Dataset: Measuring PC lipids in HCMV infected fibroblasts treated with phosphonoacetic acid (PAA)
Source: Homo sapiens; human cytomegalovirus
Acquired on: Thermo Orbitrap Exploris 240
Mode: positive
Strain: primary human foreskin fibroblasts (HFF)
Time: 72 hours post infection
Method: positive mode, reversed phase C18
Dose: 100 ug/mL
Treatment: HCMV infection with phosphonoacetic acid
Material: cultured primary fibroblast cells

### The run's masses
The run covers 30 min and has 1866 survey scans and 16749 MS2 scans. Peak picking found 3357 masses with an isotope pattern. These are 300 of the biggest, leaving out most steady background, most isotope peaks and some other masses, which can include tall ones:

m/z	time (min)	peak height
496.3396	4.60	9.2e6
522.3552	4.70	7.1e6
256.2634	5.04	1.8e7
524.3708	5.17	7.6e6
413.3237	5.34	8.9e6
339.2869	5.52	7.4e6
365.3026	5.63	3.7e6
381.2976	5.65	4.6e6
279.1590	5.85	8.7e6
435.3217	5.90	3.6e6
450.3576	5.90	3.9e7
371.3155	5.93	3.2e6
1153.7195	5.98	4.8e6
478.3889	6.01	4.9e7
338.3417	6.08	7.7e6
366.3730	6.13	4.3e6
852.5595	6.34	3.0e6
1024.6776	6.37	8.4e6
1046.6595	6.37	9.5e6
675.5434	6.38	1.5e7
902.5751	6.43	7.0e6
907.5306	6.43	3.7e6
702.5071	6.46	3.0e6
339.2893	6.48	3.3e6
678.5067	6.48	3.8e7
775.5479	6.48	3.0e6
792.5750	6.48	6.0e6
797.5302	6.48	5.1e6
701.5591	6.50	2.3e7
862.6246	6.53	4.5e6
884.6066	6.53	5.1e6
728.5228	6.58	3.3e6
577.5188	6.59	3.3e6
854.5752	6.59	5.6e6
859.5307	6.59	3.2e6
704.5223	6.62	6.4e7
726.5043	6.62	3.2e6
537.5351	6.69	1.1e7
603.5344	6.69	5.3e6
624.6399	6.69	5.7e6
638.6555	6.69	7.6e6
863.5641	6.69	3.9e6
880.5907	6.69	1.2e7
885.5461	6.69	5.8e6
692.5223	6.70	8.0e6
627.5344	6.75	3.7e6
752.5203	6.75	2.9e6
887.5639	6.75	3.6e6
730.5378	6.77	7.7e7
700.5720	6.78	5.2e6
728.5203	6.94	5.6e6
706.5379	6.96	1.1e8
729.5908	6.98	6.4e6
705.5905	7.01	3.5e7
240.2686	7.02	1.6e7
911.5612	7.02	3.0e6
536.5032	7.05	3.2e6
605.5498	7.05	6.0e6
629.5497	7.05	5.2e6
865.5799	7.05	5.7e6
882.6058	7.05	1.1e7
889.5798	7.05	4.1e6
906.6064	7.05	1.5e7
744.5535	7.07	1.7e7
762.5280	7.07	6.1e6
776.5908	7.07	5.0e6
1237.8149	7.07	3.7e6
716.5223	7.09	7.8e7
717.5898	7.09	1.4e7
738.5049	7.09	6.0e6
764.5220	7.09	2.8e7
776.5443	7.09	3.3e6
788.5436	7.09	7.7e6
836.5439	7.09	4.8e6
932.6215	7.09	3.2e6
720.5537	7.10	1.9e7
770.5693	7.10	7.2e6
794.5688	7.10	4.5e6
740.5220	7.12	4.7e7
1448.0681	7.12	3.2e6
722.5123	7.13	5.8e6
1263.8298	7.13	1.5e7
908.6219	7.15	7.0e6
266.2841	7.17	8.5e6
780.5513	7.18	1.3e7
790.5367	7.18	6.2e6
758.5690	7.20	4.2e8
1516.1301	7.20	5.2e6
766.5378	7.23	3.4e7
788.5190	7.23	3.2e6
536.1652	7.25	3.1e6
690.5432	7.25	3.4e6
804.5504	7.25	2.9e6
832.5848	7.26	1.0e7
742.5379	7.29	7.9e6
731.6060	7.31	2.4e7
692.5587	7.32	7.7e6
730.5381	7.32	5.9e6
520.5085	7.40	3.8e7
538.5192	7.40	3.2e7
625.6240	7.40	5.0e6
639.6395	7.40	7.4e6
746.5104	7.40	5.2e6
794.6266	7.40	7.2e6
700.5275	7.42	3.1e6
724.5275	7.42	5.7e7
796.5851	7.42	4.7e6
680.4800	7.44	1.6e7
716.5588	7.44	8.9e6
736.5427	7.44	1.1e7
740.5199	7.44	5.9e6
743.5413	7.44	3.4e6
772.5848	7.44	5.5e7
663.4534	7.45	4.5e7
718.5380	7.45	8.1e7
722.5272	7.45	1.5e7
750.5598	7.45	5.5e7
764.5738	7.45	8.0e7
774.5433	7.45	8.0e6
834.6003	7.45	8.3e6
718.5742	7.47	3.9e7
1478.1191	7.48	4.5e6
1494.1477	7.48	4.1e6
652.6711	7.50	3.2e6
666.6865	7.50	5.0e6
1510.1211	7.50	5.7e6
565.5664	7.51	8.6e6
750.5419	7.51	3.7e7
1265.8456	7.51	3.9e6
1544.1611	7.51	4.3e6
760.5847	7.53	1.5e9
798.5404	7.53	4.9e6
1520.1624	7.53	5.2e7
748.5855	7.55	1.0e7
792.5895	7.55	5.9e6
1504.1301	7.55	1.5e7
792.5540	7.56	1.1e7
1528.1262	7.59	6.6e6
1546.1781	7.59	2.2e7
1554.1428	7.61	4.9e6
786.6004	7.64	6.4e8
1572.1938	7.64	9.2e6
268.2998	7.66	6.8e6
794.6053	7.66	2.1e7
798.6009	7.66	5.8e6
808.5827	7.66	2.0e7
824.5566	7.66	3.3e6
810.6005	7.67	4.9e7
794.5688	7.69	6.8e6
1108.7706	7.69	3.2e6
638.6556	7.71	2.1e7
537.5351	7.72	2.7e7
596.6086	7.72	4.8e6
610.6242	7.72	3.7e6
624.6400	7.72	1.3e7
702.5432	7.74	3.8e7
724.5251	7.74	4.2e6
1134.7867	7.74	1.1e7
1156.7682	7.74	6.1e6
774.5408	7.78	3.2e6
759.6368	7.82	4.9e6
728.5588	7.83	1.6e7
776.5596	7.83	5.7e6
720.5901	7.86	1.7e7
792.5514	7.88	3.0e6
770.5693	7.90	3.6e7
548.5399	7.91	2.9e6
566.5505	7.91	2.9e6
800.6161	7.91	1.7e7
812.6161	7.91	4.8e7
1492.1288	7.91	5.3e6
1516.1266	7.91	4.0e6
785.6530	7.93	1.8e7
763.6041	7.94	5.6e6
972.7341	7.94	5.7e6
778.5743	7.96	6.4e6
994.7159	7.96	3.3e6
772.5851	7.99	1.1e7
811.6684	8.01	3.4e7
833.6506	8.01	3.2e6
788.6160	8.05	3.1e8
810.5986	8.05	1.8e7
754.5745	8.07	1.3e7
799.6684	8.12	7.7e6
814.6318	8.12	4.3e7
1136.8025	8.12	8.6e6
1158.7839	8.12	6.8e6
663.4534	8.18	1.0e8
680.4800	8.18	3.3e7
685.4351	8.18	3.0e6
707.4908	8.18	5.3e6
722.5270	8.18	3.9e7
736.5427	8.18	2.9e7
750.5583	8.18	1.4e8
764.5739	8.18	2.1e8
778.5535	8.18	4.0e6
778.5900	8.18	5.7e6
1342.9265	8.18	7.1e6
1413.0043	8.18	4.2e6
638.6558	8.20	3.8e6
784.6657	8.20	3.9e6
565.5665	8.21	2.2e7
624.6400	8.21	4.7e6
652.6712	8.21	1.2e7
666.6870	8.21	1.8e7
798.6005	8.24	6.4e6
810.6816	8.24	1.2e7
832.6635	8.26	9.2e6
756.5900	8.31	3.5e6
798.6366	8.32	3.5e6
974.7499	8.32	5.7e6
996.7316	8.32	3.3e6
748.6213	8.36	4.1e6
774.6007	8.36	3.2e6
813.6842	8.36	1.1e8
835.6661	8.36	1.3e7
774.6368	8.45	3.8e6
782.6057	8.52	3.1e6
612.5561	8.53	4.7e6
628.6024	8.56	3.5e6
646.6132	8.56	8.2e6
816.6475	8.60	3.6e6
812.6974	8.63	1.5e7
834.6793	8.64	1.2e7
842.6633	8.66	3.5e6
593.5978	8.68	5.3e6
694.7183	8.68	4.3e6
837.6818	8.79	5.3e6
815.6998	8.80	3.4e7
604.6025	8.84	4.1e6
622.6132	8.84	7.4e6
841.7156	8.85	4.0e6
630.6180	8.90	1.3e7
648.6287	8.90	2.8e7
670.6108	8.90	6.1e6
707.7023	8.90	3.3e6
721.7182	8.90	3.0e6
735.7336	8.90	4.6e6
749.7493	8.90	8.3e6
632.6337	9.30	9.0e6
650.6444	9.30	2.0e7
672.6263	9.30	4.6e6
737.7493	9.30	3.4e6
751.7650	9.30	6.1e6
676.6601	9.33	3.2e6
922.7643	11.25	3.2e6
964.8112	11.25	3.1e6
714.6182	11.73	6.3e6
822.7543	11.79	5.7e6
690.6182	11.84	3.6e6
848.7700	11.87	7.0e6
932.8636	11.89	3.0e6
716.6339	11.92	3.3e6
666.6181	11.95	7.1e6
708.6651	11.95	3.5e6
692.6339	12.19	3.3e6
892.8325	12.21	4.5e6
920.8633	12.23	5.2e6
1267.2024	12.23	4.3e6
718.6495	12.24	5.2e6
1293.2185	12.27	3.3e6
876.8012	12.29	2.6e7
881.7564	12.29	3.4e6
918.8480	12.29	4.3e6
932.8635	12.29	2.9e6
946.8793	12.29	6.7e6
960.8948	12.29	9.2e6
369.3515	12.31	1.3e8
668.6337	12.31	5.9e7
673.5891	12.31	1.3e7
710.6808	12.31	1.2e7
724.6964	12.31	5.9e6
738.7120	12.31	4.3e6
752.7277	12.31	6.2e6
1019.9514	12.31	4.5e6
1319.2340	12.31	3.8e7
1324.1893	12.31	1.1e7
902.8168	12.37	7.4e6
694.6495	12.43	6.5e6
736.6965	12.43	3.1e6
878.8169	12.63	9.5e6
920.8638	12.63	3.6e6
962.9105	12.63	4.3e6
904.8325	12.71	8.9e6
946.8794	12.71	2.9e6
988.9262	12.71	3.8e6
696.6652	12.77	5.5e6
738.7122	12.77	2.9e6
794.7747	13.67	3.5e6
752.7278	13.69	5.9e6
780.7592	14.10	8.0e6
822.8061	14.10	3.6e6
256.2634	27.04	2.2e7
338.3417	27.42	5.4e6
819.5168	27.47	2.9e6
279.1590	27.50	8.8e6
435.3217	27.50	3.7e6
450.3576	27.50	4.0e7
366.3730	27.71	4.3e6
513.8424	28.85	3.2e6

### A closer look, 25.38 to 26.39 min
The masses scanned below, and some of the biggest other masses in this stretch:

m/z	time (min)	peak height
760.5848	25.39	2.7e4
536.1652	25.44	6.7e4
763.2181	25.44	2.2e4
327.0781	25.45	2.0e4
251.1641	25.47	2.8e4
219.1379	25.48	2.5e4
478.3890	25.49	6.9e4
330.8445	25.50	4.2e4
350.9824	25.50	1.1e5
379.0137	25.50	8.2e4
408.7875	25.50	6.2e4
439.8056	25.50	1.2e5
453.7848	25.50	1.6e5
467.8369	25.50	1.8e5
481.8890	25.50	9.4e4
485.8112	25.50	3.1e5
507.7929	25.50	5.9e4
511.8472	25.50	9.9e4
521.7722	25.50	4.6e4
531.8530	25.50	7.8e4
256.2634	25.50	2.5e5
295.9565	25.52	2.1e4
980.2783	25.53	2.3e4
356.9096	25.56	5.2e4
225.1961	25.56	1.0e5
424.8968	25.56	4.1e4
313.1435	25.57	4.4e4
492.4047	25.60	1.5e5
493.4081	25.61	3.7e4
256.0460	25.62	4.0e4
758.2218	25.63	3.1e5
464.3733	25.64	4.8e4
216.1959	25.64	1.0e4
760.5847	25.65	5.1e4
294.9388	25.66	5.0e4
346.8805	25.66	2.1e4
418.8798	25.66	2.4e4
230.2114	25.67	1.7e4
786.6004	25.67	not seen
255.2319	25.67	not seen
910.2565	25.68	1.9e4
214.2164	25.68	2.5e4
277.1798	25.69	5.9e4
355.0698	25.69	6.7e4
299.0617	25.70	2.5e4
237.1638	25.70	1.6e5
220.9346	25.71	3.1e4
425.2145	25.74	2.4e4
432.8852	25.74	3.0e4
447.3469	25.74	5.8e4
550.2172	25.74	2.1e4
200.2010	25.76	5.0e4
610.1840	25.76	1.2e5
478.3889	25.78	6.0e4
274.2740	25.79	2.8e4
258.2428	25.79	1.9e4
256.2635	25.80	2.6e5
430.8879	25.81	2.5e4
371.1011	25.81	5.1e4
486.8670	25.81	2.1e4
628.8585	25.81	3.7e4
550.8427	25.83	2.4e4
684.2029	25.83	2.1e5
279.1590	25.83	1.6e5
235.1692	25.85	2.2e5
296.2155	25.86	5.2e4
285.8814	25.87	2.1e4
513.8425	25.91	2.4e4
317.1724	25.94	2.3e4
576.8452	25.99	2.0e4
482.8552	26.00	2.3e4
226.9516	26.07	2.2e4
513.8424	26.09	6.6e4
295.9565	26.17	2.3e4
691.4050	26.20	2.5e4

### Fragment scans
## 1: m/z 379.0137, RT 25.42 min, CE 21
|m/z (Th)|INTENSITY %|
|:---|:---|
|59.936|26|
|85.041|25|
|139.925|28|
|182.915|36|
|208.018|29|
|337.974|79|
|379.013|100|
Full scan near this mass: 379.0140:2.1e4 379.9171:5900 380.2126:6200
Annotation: Likely inorganic or metal-containing ion. Estimated probability 0.65.

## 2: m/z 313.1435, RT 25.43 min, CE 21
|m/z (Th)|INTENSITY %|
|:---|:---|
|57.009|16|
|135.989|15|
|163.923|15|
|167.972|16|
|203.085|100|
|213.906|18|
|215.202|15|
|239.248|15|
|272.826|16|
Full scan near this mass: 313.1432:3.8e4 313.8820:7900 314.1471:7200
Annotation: Tentative composition C19H21O4+. Much of the strong signal is not assigned to this ion.

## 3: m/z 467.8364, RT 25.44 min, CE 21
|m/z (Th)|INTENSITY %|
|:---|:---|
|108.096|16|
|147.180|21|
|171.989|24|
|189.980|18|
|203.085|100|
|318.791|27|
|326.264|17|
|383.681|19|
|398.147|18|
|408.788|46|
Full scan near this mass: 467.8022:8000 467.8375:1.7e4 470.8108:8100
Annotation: Likely inorganic or metal-containing ion. A better scan would help confirm this. Estimated probability 0.78.

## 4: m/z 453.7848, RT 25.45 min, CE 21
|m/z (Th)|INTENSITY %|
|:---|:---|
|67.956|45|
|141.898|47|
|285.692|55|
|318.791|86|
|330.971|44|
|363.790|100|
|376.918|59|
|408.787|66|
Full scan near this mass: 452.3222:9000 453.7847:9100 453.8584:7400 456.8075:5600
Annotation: Likely inorganic or metal-containing ion. Estimated probability 0.65.

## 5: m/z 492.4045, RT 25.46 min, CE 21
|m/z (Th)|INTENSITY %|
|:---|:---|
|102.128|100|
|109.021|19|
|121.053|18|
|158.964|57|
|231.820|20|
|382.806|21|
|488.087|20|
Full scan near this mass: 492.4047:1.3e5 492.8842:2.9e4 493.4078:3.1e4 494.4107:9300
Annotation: Tentative composition C30H54NO4+. A better scan would help confirm this.

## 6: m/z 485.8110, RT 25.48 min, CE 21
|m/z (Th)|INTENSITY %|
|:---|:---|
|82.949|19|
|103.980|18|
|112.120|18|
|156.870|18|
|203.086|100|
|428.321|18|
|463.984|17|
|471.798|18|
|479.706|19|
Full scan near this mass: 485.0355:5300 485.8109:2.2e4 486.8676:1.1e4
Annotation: Likely inorganic or metal-containing ion. A better scan would help confirm this. Estimated probability 0.78.

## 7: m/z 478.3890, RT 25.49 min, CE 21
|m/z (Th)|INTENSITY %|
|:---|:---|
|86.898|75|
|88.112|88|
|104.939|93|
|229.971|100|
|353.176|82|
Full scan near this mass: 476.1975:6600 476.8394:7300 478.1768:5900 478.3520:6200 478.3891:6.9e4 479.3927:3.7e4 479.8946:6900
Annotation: Composition C29H52NO4+; not identified further. A better scan would help confirm this. Much of the strong signal is not assigned to this ion.

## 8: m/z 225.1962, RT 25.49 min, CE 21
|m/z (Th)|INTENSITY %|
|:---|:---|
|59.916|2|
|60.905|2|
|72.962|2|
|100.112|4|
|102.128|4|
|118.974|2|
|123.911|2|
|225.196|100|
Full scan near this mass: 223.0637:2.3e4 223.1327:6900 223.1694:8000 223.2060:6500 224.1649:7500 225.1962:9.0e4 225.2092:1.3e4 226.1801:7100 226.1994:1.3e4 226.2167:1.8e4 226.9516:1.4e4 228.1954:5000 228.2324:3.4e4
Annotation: Tentatively Dicyclohexylurea, O=C(NC1CCCCC1)NC1CCCCC1 (C13H24N2O, [M+H]+).

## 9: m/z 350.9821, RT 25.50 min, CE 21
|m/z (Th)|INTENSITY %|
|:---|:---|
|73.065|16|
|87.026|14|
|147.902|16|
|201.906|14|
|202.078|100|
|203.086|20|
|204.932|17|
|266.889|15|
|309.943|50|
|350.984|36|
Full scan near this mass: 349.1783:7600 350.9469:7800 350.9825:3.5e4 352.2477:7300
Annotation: Likely inorganic or metal-containing ion. A better scan would help confirm this. Estimated probability 0.78.

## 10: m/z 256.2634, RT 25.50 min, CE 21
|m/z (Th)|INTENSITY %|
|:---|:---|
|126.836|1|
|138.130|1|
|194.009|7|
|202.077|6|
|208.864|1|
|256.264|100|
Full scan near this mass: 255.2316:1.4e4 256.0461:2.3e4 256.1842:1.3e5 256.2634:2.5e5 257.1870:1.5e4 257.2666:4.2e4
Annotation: Tentative composition C16H34NO+.

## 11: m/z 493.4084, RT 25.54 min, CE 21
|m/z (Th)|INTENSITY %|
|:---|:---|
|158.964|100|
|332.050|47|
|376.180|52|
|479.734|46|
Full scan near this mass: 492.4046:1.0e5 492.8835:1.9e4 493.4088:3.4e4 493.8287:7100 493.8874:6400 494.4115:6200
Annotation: Tentative composition C30H54NO4+. The selected precursor is its M+1 isotope peak.

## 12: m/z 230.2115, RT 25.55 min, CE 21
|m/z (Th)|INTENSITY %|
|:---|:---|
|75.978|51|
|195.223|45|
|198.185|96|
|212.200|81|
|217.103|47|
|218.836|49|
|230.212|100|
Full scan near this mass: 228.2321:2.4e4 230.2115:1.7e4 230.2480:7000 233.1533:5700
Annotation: Tentative composition C13H28NO2+.

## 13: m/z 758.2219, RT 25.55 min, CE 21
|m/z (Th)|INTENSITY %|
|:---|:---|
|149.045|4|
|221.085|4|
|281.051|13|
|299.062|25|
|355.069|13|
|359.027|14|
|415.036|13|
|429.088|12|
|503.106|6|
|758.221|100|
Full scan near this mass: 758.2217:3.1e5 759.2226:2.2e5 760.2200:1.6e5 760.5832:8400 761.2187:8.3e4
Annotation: Unassigned.

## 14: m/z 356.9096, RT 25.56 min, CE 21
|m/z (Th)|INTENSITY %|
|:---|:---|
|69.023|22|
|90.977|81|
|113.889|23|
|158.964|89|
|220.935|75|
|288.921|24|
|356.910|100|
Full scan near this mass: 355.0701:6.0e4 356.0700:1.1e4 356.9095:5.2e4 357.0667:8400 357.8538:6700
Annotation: Likely inorganic or metal-containing ion. Estimated probability 0.80.

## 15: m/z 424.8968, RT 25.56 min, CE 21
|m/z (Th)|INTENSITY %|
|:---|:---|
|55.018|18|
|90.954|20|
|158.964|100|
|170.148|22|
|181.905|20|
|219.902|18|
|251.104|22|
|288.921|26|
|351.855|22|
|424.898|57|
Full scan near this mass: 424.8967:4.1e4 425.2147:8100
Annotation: Likely inorganic or metal-containing ion. Estimated probability 0.65.

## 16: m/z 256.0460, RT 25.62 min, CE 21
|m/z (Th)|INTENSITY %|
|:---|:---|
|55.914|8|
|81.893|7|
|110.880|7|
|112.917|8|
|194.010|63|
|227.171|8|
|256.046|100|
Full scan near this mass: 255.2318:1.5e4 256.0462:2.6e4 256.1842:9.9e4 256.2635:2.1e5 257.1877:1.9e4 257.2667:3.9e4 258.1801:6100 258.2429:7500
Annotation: Tentative formulas, best first: C11H14NO2S2+, score 0.20. The spectrum may be mixed.

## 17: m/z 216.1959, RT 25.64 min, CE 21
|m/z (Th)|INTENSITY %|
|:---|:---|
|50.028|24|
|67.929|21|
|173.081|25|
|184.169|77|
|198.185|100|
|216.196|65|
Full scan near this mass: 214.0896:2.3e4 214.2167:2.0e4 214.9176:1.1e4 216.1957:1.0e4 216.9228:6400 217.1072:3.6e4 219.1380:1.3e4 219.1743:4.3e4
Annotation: Composition C12H26NO2+; not identified further. Estimated probability 0.98.
Peak formulas, by exact mass: 216.196: C12H26NO2+ (precursor) | 198.185: C12H24NO+ | 184.169: C11H22NO+

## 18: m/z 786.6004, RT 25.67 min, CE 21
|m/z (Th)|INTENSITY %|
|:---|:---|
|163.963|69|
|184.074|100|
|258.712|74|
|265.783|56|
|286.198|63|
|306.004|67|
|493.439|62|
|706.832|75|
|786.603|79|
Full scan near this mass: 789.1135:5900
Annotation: PC 36:2, C44H84NO8P, [M+H]+; phosphatidylcholine by its class-specific fragments.
Peak formulas, by exact mass: 786.603: C44H85NO8P+ (precursor) | 493.439: C28H62O4P+ | 184.074: C5H15NO4P+

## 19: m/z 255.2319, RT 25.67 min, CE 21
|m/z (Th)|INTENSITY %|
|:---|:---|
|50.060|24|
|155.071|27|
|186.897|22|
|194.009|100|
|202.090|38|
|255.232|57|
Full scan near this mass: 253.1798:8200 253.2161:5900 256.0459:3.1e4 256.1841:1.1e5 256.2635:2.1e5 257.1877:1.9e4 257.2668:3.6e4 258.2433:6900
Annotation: Tentative composition C16H31O2+. Much of the strong signal is not assigned to this ion.

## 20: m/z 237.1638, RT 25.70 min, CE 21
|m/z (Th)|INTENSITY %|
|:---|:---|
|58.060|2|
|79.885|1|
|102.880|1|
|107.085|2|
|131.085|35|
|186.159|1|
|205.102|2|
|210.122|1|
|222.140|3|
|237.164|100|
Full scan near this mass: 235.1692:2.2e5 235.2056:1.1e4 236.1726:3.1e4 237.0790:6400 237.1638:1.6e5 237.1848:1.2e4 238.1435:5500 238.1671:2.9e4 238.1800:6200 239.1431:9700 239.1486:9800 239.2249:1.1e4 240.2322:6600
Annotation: Composition C18H21+; not identified further. Estimated probability 0.98.
Chance of each structure: 1,1-bis(3,5-dimethylphenyl)ethanol, Cc1cc(C)cc(C(C)(O)c2cc(C)cc(C)c2)c1 as [M+H-H2O]+: 8% | 1-[1-(3,5-dimethylphenyl)ethenyl]-3,5-dimethylbenzene, C=C(c1cc(C)cc(C)c1)c1cc(C)cc(C)c1 as [M+H]+: 3% | other: 89%
Peak formulas, by exact mass: 237.164: C18H21+ (precursor) | 131.085: C10H11+ | 107.085: C8H11+

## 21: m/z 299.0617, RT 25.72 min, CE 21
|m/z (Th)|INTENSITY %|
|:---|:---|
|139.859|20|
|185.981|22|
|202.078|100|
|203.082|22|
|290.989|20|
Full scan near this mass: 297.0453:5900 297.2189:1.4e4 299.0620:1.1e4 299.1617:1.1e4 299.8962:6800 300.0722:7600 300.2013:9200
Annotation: Tentative composition C20H12OP+. May be an in-source fragment. The spectrum may be mixed.

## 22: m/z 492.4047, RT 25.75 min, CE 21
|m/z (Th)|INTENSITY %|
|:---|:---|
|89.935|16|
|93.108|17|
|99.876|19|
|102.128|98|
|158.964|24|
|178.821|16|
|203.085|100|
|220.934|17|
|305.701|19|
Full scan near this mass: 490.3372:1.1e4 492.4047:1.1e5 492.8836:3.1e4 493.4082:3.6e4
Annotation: Tentative composition C30H54NO4+. A better scan would help confirm this.

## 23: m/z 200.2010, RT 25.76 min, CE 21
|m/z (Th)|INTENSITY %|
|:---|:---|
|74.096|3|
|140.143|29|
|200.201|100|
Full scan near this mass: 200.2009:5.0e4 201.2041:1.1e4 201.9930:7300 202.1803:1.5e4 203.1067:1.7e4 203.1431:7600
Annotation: Composition C12H26NO+; not identified further. Estimated probability 1.00.
Peak formulas, by exact mass: 200.201: C12H26NO+ (precursor) | 140.143: C9H18N+ | 74.096: C4H12N+

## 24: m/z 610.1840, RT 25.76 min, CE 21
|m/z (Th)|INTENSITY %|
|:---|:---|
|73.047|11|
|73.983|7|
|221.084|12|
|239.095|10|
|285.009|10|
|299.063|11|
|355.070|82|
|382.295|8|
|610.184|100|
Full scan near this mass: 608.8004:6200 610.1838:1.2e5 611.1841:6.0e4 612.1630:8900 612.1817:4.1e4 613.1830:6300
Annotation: Likely siloxane background ion. Estimated probability 0.95.

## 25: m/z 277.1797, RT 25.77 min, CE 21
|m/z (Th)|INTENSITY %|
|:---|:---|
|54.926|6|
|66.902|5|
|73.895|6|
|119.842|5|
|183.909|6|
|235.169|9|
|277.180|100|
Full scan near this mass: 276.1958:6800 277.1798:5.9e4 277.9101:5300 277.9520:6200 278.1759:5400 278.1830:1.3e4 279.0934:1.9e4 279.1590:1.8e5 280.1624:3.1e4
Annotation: Tentative composition C17H25O3+.

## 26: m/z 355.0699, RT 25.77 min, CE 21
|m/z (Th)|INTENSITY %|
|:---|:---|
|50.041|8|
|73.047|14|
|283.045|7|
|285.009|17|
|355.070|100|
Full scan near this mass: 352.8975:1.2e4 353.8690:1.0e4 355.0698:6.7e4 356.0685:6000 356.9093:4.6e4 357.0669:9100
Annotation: Likely siloxane background ion. A better scan would help confirm this. Estimated probability 0.93.

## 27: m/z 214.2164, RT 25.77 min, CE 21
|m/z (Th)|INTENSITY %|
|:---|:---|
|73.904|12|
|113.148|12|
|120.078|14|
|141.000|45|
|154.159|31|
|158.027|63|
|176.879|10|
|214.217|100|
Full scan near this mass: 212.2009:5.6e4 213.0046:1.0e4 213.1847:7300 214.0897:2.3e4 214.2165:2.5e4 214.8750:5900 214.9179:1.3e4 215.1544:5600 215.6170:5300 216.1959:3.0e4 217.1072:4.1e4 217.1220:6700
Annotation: Tentative composition C13H28NO+. The spectrum may be mixed.

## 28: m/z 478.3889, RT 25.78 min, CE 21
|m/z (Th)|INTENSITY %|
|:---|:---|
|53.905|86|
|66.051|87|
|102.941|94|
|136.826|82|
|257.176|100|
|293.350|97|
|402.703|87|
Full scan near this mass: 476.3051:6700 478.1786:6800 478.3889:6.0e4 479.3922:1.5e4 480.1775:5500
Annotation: Tentative composition C29H52NO4+. Much of the strong signal is not assigned to this ion.

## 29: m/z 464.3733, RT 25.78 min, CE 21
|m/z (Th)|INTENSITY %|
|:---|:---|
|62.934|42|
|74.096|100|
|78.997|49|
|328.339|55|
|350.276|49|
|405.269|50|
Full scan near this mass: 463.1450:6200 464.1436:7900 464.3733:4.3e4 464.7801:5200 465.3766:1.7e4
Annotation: Tentative composition C28H50NO4+. Much of the strong signal is not assigned to this ion.

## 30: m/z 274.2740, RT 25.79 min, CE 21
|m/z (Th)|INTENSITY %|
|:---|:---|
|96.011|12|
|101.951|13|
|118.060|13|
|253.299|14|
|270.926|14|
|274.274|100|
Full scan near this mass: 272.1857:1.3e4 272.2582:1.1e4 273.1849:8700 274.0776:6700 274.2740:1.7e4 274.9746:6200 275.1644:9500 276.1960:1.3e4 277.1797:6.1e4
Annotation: Tentative composition C16H36NO2+.

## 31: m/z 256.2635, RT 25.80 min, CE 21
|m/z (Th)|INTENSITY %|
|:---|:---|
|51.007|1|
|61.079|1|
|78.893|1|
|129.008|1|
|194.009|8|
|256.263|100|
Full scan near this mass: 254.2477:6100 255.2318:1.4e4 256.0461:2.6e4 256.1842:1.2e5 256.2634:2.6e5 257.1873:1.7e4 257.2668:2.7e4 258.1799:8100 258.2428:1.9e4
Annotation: Tentative composition C16H34NO+.

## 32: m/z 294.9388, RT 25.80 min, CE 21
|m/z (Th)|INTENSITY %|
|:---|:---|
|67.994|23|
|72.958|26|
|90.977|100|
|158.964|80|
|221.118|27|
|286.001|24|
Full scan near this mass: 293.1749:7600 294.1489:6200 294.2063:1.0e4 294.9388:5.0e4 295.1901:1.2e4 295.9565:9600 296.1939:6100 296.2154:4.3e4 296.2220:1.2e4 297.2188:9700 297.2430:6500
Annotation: Likely salt cluster ion. Estimated probability 0.96.

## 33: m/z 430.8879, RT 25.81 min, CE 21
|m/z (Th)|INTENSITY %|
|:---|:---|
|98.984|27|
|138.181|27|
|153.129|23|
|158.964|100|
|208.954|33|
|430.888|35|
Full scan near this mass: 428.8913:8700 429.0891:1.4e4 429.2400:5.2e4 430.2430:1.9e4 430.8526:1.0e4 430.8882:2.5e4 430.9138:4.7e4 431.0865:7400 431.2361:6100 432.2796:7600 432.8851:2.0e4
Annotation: Likely inorganic or metal-containing ion. Estimated probability 0.65. The spectrum may be mixed.

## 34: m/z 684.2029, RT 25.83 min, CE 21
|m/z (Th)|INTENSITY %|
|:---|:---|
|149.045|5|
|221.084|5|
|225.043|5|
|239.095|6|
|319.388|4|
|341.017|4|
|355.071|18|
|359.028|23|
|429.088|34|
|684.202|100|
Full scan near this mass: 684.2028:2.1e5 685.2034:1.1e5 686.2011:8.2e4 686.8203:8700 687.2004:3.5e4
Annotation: Likely siloxane background ion. Estimated probability 0.95.

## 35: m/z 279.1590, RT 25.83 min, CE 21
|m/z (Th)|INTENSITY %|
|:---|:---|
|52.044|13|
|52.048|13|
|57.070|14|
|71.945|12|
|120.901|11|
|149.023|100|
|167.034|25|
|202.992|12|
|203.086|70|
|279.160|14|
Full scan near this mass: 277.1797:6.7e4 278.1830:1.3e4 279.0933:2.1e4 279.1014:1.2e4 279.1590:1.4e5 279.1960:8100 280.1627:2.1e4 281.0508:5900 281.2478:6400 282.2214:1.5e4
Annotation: Composition C16H23O4+; not identified further. Estimated probability 0.90. Class: Benzene and substituted derivatives. A better scan would help confirm this.
Chance of each structure for C16H22O4 [M+H]+: Diisobutyl phthalate, CC(C)COC(=O)c1ccccc1C(=O)OCC(C)C: 9% | Octyl hydrogen phthalate, CCCCCCCCOC(=O)c1ccccc1C(=O)O: 3% | other: 88%
Peak formulas, by exact mass: 279.160: C16H23O4+ (precursor) | 167.034: C8H7O4+ | 149.023: C8H5O3+ | 57.070: C4H9+

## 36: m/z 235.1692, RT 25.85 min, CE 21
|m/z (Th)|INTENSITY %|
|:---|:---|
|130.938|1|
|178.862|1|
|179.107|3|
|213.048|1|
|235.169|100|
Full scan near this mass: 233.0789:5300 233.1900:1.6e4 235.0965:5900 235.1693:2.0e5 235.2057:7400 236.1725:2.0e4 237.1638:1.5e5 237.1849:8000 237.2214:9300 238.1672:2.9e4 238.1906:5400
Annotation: Tentative composition C15H23O2+.

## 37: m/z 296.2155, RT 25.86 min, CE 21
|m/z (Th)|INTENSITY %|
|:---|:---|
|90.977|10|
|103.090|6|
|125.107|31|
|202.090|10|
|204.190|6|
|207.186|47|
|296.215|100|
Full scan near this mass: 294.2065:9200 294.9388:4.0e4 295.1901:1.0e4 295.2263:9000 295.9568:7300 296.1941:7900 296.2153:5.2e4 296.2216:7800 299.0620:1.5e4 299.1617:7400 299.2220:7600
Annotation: Tentative formulas, best first: C16H30N3S+, score 0.50.

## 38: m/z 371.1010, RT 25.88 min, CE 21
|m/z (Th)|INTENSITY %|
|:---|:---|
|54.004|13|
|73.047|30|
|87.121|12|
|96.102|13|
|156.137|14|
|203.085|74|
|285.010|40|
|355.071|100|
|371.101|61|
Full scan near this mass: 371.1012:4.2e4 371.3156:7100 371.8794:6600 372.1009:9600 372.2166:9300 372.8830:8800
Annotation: Likely siloxane background ion. Estimated probability 0.95.

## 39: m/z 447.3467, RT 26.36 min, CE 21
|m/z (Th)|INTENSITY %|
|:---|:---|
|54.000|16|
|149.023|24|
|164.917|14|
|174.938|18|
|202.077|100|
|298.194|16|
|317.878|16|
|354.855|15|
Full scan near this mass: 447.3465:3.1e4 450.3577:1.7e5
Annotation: Tentative composition C28H47O4+.

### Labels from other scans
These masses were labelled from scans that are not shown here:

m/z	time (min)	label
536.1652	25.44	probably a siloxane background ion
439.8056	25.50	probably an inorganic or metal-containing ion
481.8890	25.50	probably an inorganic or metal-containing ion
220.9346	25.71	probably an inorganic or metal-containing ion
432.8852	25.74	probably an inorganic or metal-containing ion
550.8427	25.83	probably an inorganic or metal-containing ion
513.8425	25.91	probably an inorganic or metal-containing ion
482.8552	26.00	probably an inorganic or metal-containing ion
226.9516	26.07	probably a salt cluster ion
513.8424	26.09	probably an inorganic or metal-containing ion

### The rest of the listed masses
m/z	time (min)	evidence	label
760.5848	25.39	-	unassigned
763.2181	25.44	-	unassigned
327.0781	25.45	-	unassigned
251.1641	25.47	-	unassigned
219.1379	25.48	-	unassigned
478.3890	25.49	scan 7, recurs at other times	probably C29H52NO4+ (the spectrum may be mixed) (perhaps background, or a peak's tail)
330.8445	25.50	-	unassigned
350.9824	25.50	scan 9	probably an inorganic or metal-containing ion
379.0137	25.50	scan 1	probably an inorganic or metal-containing ion
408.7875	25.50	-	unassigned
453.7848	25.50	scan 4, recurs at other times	probably an inorganic or metal-containing ion (perhaps background, or a peak's tail)
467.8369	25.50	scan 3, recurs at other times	probably an inorganic or metal-containing ion (perhaps background, or a peak's tail)
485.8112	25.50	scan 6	probably an inorganic or metal-containing ion
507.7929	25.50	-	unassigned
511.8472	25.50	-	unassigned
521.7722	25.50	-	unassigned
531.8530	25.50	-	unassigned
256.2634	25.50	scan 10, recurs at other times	tentatively C16H34NO+ (perhaps background, or a peak's tail)
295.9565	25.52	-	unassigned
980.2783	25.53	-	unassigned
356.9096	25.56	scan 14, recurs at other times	probably an inorganic or metal-containing ion (perhaps background, or a peak's tail)
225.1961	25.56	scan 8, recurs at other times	tentatively Dicyclohexylurea, C13H24N2O [M+H]+, usually a lab contaminant (perhaps background, or a peak's tail)
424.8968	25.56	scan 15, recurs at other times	probably an inorganic or metal-containing ion (perhaps background, or a peak's tail)
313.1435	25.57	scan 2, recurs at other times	tentatively C19H21O4+ (the spectrum may be mixed) (perhaps background, or a peak's tail)
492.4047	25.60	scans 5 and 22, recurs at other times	tentatively C30H54NO4+ (perhaps background, or a peak's tail)
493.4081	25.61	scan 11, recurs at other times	perhaps an isotope peak of C30H54NO4+ (perhaps background, or a peak's tail)
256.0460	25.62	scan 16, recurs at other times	unassigned (perhaps background, or a peak's tail)
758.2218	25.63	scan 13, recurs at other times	unassigned (perhaps background, or a peak's tail)
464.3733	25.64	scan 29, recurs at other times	tentatively C28H50NO4+ (the spectrum may be mixed) (perhaps background, or a peak's tail)
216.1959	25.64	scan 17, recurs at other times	C12H26NO2+ (perhaps background, or a peak's tail)
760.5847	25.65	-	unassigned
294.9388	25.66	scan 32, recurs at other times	probably a salt cluster ion (perhaps background, or a peak's tail)
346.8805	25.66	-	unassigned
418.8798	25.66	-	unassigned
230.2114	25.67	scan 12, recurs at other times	tentatively C13H28NO2+ (perhaps background, or a peak's tail)
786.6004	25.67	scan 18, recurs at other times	PC 36:2, C44H84NO8P [M+H]+ (not in the survey scan, so doubtful) (perhaps background, or a peak's tail)
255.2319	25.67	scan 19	tentatively C16H31O2+ (the spectrum may be mixed) (not in the survey scan, so doubtful)
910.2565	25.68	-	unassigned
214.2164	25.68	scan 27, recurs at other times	tentatively C13H28NO+ (the spectrum may be mixed) (perhaps background, or a peak's tail)
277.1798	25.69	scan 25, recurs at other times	tentatively C17H25O3+ (perhaps background, or a peak's tail)
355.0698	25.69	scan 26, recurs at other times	probably a siloxane background ion (perhaps background, or a peak's tail)
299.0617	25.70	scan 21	tentatively C20H12OP+ (the spectrum may be mixed)
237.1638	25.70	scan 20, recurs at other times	C18H21+ (perhaps background, or a peak's tail)
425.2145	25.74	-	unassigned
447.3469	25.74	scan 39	tentatively C28H47O4+
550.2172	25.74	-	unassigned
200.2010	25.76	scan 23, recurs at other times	C12H26NO+ (perhaps background, or a peak's tail)
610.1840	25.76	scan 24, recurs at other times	probably a siloxane background ion (perhaps background, or a peak's tail)
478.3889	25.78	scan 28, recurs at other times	tentatively C29H52NO4+ (the spectrum may be mixed) (perhaps background, or a peak's tail)
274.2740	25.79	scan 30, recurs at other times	tentatively C16H36NO2+ (perhaps background, or a peak's tail)
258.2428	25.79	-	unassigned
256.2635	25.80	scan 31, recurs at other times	tentatively C16H34NO+ (perhaps background, or a peak's tail)
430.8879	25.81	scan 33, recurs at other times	probably an inorganic or metal-containing ion (perhaps background, or a peak's tail)
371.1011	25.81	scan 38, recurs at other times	probably a siloxane background ion (perhaps background, or a peak's tail)
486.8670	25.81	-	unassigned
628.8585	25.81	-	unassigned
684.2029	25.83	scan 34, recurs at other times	probably a siloxane background ion (perhaps background, or a peak's tail)
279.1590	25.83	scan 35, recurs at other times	probably C16H23O4+ (perhaps background, or a peak's tail)
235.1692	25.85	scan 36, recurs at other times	tentatively C15H23O2+ (perhaps background, or a peak's tail)
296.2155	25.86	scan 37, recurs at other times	unassigned (perhaps background, or a peak's tail)
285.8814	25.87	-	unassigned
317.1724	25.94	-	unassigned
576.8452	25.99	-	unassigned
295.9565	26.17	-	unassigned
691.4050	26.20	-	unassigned